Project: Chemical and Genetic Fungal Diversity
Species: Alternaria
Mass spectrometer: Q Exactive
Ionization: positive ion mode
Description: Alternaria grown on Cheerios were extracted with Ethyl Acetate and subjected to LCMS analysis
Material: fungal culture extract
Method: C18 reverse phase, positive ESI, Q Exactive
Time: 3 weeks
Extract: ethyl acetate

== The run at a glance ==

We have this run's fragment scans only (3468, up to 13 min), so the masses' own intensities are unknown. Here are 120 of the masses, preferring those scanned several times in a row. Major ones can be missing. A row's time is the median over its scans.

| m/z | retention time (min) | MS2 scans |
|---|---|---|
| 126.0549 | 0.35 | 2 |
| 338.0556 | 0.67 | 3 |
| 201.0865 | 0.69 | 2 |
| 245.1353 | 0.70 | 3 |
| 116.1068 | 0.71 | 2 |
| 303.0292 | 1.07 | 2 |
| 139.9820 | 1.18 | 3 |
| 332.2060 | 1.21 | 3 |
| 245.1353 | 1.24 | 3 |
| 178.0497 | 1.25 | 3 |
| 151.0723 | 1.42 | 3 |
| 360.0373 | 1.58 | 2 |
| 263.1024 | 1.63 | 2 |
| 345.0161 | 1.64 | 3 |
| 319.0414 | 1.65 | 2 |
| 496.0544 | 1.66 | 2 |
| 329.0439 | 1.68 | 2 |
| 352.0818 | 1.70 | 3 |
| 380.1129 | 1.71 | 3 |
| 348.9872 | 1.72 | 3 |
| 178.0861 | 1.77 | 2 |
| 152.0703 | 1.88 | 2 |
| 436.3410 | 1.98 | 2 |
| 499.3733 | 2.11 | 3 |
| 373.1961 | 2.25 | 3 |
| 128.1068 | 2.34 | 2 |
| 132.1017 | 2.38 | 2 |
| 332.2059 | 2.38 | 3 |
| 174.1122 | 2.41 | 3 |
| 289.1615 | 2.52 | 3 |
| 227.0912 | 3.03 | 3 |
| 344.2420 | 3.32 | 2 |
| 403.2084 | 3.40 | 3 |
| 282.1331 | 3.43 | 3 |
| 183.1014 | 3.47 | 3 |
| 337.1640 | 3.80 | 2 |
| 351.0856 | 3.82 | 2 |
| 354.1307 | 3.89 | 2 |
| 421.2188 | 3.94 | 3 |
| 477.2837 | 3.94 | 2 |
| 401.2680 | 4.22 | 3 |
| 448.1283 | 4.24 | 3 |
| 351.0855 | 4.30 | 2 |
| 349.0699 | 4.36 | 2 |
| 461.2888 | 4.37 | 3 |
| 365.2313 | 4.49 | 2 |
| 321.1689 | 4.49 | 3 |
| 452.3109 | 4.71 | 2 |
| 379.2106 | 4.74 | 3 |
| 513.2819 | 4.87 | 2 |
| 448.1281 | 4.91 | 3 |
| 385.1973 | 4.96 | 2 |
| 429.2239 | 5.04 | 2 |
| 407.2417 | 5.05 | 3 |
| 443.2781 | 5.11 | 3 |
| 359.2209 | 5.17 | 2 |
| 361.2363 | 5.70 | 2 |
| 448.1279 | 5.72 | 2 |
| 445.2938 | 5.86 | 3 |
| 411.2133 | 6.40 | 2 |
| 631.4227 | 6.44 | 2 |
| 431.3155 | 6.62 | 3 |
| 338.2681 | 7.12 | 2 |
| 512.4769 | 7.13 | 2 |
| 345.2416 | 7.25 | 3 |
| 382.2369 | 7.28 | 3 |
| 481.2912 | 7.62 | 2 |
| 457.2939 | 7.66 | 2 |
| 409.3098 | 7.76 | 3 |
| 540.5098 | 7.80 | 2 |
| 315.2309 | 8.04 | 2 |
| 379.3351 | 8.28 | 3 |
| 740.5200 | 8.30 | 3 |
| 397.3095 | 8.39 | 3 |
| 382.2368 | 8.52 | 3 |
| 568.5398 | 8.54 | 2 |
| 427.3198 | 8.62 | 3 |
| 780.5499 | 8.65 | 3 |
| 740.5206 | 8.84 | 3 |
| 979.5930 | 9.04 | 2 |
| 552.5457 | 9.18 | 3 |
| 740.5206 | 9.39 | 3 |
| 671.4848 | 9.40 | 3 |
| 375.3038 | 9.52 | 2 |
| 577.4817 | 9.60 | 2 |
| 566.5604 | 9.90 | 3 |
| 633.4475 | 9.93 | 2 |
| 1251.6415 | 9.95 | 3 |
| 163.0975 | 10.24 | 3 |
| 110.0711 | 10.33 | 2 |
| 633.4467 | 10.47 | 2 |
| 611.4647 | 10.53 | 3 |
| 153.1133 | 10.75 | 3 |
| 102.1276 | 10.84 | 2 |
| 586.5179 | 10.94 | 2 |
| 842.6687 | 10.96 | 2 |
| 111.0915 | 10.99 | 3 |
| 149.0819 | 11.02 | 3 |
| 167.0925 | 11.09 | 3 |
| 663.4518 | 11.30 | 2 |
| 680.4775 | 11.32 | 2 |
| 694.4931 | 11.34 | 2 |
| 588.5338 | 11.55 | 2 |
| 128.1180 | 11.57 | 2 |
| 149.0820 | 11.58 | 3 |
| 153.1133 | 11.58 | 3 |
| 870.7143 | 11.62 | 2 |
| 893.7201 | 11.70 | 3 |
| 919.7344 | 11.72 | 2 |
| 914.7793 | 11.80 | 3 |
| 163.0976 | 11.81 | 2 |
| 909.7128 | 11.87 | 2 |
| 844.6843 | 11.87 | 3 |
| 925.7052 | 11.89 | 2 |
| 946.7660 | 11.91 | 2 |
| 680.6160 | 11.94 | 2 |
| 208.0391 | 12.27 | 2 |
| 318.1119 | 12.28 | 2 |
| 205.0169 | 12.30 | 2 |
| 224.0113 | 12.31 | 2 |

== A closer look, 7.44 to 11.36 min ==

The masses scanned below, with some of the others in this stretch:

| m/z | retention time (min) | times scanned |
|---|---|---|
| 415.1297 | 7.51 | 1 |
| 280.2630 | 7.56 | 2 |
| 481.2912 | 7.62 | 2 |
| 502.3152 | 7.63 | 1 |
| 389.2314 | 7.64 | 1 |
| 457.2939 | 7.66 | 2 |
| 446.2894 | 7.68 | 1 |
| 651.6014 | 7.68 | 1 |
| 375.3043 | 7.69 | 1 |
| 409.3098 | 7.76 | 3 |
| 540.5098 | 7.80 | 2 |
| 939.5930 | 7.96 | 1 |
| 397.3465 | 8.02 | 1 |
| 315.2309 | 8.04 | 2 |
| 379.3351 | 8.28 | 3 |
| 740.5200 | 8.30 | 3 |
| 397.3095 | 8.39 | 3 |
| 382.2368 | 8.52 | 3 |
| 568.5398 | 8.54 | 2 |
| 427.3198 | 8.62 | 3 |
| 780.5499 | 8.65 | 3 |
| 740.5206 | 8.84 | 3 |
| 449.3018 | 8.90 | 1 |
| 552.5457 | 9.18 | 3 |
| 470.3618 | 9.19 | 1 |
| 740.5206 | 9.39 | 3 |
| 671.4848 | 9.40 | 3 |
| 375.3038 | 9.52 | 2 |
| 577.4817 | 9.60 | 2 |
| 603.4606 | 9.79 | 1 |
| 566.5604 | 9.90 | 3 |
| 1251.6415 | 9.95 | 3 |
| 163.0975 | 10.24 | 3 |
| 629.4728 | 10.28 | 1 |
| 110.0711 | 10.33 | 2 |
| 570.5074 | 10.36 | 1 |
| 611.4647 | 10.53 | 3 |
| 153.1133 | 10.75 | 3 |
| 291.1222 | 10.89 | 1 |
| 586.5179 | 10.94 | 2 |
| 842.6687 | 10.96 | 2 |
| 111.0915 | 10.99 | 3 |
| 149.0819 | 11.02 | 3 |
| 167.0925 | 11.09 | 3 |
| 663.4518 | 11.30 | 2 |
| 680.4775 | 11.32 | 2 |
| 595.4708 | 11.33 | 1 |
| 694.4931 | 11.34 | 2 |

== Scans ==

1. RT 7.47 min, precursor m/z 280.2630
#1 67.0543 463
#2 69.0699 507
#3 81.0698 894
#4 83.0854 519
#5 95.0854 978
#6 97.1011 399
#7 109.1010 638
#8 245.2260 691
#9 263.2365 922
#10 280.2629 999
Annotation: Tentatively the lipid FA 18:2 amide (C18H33NO, [M+H]+).
Assigned peaks:
  m/z 280.2629 C18H34NO+ (precursor)
  m/z 263.2365 C18H31O+ (loss of NH3)
  m/z 245.2260 C18H29+ (loss of H2O + NH3)
  m/z 109.1010 C8H13+
  m/z 97.1011 C7H13+
  m/z 95.0854 C7H11+
  m/z 83.0854 C6H11+
  m/z 81.0698 C6H9+
  m/z 69.0699 C5H9+
  m/z 67.0543 C5H7+

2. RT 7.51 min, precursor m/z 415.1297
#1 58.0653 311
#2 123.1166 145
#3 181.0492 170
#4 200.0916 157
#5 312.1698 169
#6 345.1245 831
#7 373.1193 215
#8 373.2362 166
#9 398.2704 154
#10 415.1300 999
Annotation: Likely formula C23H23ClO5 ([M+H]+, ion C23H24ClO5+). A better scan would help confirm this.
Assigned peaks:
  m/z 415.1300 C23H24ClO5+ (precursor)
  m/z 373.1193 C21H22ClO4+ (loss of C2H2O)
  m/z 345.1245 C20H22ClO3+ (loss of C3H2O2)
  m/z 181.0492 C9H9O4+
  m/z 123.1166 C9H15+
Ranked candidates for C23H23ClO5 [M+H]+:
  CCC(C)C=C(C)C=CC1=CC2=C(Cl)C3=C(C(C)=O)C(=O)OC3(C)C(=O)C2=CO1: 0.16
  Rubrorotiorin, CCC(C)C=C(C)C=CC1=CC2=C(Cl)C(=O)C3(C)OC(=O)C(C(C)=O)=C3C2=CO1: 0.15
  none of these: 0.69

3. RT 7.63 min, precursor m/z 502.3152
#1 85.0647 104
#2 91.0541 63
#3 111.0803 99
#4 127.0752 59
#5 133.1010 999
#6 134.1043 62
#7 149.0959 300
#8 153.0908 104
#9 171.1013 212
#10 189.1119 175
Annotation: [M+NH4]+ of C29H40O6; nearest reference CCCc1ccc(C2OC(C(O)CO)C3OC(c4ccc(CCC)cc4)OC(CCC)C3O2)cc1, or a close isomer. Belongs to Benzenoids / Benzene and substituted derivatives.
Assigned peaks:
  m/z 189.1119 C9H17O4+
  m/z 171.1013 C9H15O3+
  m/z 153.0908 C9H13O2+
  m/z 149.0959 C10H13O+
  m/z 133.1010 C10H13+
  m/z 91.0541 C7H7+
  m/z 85.0647 C5H9O+

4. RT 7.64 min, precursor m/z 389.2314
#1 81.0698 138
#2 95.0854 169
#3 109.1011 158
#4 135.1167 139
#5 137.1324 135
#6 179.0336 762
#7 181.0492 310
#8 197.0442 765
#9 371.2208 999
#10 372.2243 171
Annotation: Composition C23H33O5+; not identified further.
Assigned peaks:
  m/z 371.2208 C23H31O4+ (loss of H2O)
  m/z 197.0442 C9H9O5+
  m/z 181.0492 C9H9O4+
  m/z 179.0336 C9H7O4+
  m/z 137.1324 C10H17+
  m/z 135.1167 C10H15+
  m/z 109.1011 C8H13+
  m/z 95.0854 C7H11+
  m/z 81.0698 C6H9+

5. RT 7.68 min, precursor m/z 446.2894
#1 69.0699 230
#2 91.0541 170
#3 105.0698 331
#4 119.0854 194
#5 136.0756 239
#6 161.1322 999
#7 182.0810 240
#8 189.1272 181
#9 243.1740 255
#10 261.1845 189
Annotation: Composition C26H40NO5+; not identified further.
Assigned peaks:
  m/z 261.1845 C17H25O2+
  m/z 243.1740 C17H23O+
  m/z 189.1272 C13H17O+
  m/z 182.0810 C9H12NO3+
  m/z 161.1322 C12H17+
  m/z 136.0756 C8H10NO+
  m/z 119.0854 C9H11+
  m/z 105.0698 C8H9+
  m/z 91.0541 C7H7+
  m/z 69.0699 C5H9+

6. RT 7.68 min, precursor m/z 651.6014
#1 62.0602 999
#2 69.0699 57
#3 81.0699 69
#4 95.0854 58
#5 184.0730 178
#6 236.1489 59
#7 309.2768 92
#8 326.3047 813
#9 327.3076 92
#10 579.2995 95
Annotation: Composition C40H79N2O4+; not identified further. Class: Organonitrogen compounds.
Assigned peaks:
  m/z 326.3047 C20H40NO2+
  m/z 95.0854 C7H11+
  m/z 81.0699 C6H9+
  m/z 69.0699 C5H9+
  m/z 62.0602 C2H8NO+

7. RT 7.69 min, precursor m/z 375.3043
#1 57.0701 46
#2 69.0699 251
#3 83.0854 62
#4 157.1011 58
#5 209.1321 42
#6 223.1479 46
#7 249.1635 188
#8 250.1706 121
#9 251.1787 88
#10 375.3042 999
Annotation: Composition C28H39+; not identified further.
Assigned peaks:
  m/z 375.3042 C28H39+ (precursor)
  m/z 251.1787 C19H23+
  m/z 250.1706 C19H22+•
  m/z 249.1635 C19H21+
  m/z 223.1479 C17H19+
  m/z 209.1321 C16H17+
  m/z 157.1011 C12H13+
  m/z 83.0854 C6H11+
  m/z 69.0699 C5H9+
  m/z 57.0701 C4H9+

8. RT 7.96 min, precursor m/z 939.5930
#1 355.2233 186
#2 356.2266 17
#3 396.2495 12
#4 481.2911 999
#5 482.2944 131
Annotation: Likely formula C28H42O5 ([2M+Na]+, ion C56H84NaO10+). Class: Prenol lipids. This ion alone may not settle the call.
Assigned peaks:
  m/z 481.2911 C28H42NaO5+
  m/z 355.2233 C21H32NaO3+

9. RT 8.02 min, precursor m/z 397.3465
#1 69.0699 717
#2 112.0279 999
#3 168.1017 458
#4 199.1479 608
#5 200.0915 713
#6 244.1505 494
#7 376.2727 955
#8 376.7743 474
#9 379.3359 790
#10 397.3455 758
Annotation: Composition C28H45O+; not identified further. Class: Steroids and steroid derivatives.
Assigned peaks:
  m/z 397.3455 C28H45O+ (precursor)
  m/z 379.3359 C28H43+ (loss of H2O)
  m/z 199.1479 C15H19+
  m/z 69.0699 C5H9+

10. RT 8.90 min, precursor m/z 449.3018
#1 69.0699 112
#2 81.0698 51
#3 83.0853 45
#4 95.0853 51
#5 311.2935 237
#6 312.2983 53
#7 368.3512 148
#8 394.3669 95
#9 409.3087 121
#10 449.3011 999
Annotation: Composition C28H42NaO3+; not identified further. This ion alone may not settle the call.
Assigned peaks:
  m/z 449.3011 C28H42NaO3+ (precursor)
  m/z 409.3087 C28H41O2+ (loss of HNaO)
  m/z 311.2935 C20H39O2+
  m/z 95.0853 C7H11+
  m/z 83.0853 C6H11+
  m/z 81.0698 C6H9+
  m/z 69.0699 C5H9+

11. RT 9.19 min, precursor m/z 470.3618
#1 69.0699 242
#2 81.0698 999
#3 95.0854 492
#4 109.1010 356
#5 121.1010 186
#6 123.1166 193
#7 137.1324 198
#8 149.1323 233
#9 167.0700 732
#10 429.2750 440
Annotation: Composition C30H48NO3+; not identified further. Class: Prenol lipids.
Assigned peaks:
  m/z 167.0700 C9H11O3+
  m/z 149.1323 C11H17+
  m/z 137.1324 C10H17+
  m/z 123.1166 C9H15+
  m/z 109.1010 C8H13+
  m/z 95.0854 C7H11+
  m/z 81.0698 C6H9+
  m/z 69.0699 C5H9+

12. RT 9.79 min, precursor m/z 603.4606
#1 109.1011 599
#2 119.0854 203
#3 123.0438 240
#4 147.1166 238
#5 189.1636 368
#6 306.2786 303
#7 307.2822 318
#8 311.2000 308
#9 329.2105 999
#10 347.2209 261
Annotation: Likely formula C37H62O6 ([M+H]+, ion C37H63O6+).
Assigned peaks:
  m/z 347.2209 C21H31O4+
  m/z 329.2105 C21H29O3+
  m/z 311.2000 C21H27O2+
  m/z 189.1636 C14H21+
  m/z 147.1166 C11H15+
  m/z 123.0438 C7H7O2+
  m/z 119.0854 C9H11+
  m/z 109.1011 C8H13+

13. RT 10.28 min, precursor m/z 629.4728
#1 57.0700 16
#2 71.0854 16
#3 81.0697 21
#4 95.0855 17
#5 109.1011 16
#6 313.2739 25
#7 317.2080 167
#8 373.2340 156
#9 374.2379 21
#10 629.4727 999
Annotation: Likely formula C37H66O6 ([M+Na]+, ion C37H66NaO6+). Class: Glycerolipids.
Assigned peaks:
  m/z 629.4727 C37H66NaO6+ (precursor)
  m/z 373.2340 C21H34NaO4+
  m/z 317.2080 C18H30NaO3+
  m/z 313.2739 C19H37O3+
  m/z 109.1011 C8H13+
  m/z 95.0855 C7H11+
  m/z 81.0697 C6H9+
  m/z 71.0854 C5H11+
  m/z 57.0700 C4H9+

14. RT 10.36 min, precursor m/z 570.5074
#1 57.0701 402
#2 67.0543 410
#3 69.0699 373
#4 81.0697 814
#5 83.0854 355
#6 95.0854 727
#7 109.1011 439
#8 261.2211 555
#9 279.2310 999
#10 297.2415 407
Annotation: Likely formula C34H64O5 ([M+NH4]+, ion C34H68NO5+). Class: Fatty Acyls.
Assigned peaks:
  m/z 297.2415 C18H33O3+
  m/z 279.2310 C18H31O2+
  m/z 261.2211 C18H29O+
  m/z 109.1011 C8H13+
  m/z 95.0854 C7H11+
  m/z 83.0854 C6H11+
  m/z 81.0697 C6H9+
  m/z 69.0699 C5H9+
  m/z 67.0543 C5H7+
  m/z 57.0701 C4H9+

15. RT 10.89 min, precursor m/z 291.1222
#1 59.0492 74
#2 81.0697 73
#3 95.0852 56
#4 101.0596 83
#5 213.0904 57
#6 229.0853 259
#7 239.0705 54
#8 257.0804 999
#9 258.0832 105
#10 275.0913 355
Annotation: Composition C16H19O5+; not identified further.
Assigned peaks:
  m/z 275.0913 C15H15O5+ (loss of CH4)
  m/z 257.0804 C15H13O4+
  m/z 239.0705 C15H11O3+
  m/z 229.0853 C14H13O3+ (loss of C2H6O2)
  m/z 213.0904 C14H13O2+ (loss of C2H6O3)
  m/z 101.0596 C5H9O2+
  m/z 95.0852 C7H11+
  m/z 81.0697 C6H9+
  m/z 59.0492 C3H7O+

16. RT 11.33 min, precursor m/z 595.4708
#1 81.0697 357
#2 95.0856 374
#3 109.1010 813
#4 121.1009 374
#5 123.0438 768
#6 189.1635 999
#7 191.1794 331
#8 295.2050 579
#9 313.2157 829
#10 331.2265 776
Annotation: Ion formula probably C39H63O4+.
Assigned peaks:
  m/z 331.2265 C21H31O3+
  m/z 313.2157 C21H29O2+
  m/z 295.2050 C21H27O+
  m/z 191.1794 C14H23+
  m/z 189.1635 C14H21+
  m/z 123.0438 C7H7O2+
  m/z 109.1010 C8H13+
  m/z 95.0856 C7H11+
  m/z 81.0697 C6H9+

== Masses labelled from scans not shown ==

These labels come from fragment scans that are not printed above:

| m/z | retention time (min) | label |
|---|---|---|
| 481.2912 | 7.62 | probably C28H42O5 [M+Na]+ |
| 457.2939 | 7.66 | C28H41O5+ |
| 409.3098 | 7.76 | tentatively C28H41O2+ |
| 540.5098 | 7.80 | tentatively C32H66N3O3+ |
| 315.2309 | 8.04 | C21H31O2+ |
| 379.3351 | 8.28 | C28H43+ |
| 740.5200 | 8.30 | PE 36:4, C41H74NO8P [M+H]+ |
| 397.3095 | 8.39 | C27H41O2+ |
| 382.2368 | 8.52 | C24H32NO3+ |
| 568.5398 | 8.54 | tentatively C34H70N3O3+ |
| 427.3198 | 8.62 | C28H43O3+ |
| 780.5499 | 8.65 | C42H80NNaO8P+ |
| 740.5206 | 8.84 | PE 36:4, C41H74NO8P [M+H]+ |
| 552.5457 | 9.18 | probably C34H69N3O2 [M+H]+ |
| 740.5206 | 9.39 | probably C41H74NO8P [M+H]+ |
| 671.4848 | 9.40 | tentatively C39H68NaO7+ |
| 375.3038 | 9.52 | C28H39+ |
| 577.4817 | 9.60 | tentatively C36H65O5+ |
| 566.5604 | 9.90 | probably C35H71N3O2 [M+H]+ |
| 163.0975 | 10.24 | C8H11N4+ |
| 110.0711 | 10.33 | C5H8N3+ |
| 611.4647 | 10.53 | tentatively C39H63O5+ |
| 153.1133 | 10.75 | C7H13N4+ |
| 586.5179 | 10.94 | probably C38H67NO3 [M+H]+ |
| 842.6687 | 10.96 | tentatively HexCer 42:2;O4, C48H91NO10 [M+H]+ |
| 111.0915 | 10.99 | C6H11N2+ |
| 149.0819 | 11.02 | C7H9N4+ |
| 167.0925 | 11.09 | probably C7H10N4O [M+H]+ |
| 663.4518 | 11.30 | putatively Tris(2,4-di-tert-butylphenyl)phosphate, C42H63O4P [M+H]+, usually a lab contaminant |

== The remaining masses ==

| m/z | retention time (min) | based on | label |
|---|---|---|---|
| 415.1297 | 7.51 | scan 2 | probably C23H23ClO5 [M+H]+ |
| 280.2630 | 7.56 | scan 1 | tentatively FA 18:2 amide, C18H33NO [M+H]+ |
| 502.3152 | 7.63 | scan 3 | tentatively CCCc1ccc(C2OC(C(O)CO)C3OC(c4ccc(CCC)cc4)OC(CCC)C3O2)cc1 or an isomer, C29H40O6 [M+NH4]+ |
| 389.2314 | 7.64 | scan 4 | C23H33O5+ |
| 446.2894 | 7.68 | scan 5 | C26H40NO5+ |
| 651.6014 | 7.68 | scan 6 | C40H79N2O4+ |
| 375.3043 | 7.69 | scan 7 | C28H39+ |
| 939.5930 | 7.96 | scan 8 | probably C28H42O5 [2M+Na]+ |
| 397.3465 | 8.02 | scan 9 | C28H45O+ |
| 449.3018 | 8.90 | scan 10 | probably C28H42NaO3+ |
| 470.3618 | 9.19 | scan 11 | C30H48NO3+ |
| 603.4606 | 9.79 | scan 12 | probably C37H62O6 [M+H]+ |
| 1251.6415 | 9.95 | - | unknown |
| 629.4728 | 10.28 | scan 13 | probably C37H66O6 [M+Na]+ |
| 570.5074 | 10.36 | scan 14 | probably C34H64O5 [M+NH4]+ |
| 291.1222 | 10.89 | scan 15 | C16H19O5+ |
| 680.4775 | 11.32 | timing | probably [M+NH4]+ of the molecule that gives 663.4518 (putatively Tris(2,4-di-tert-butylphenyl)phosphate), usually a lab contaminant |
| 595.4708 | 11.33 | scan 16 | tentatively C39H63O4+ |
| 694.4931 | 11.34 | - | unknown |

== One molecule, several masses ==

- At 11.30 min, 2 masses probably come from one molecule, putatively Tris(2,4-di-tert-butylphenyl)phosphate (C42H63O4P), usually a lab contaminant: 663.4518 [M+H]+ and 680.4775 [M+NH4]+.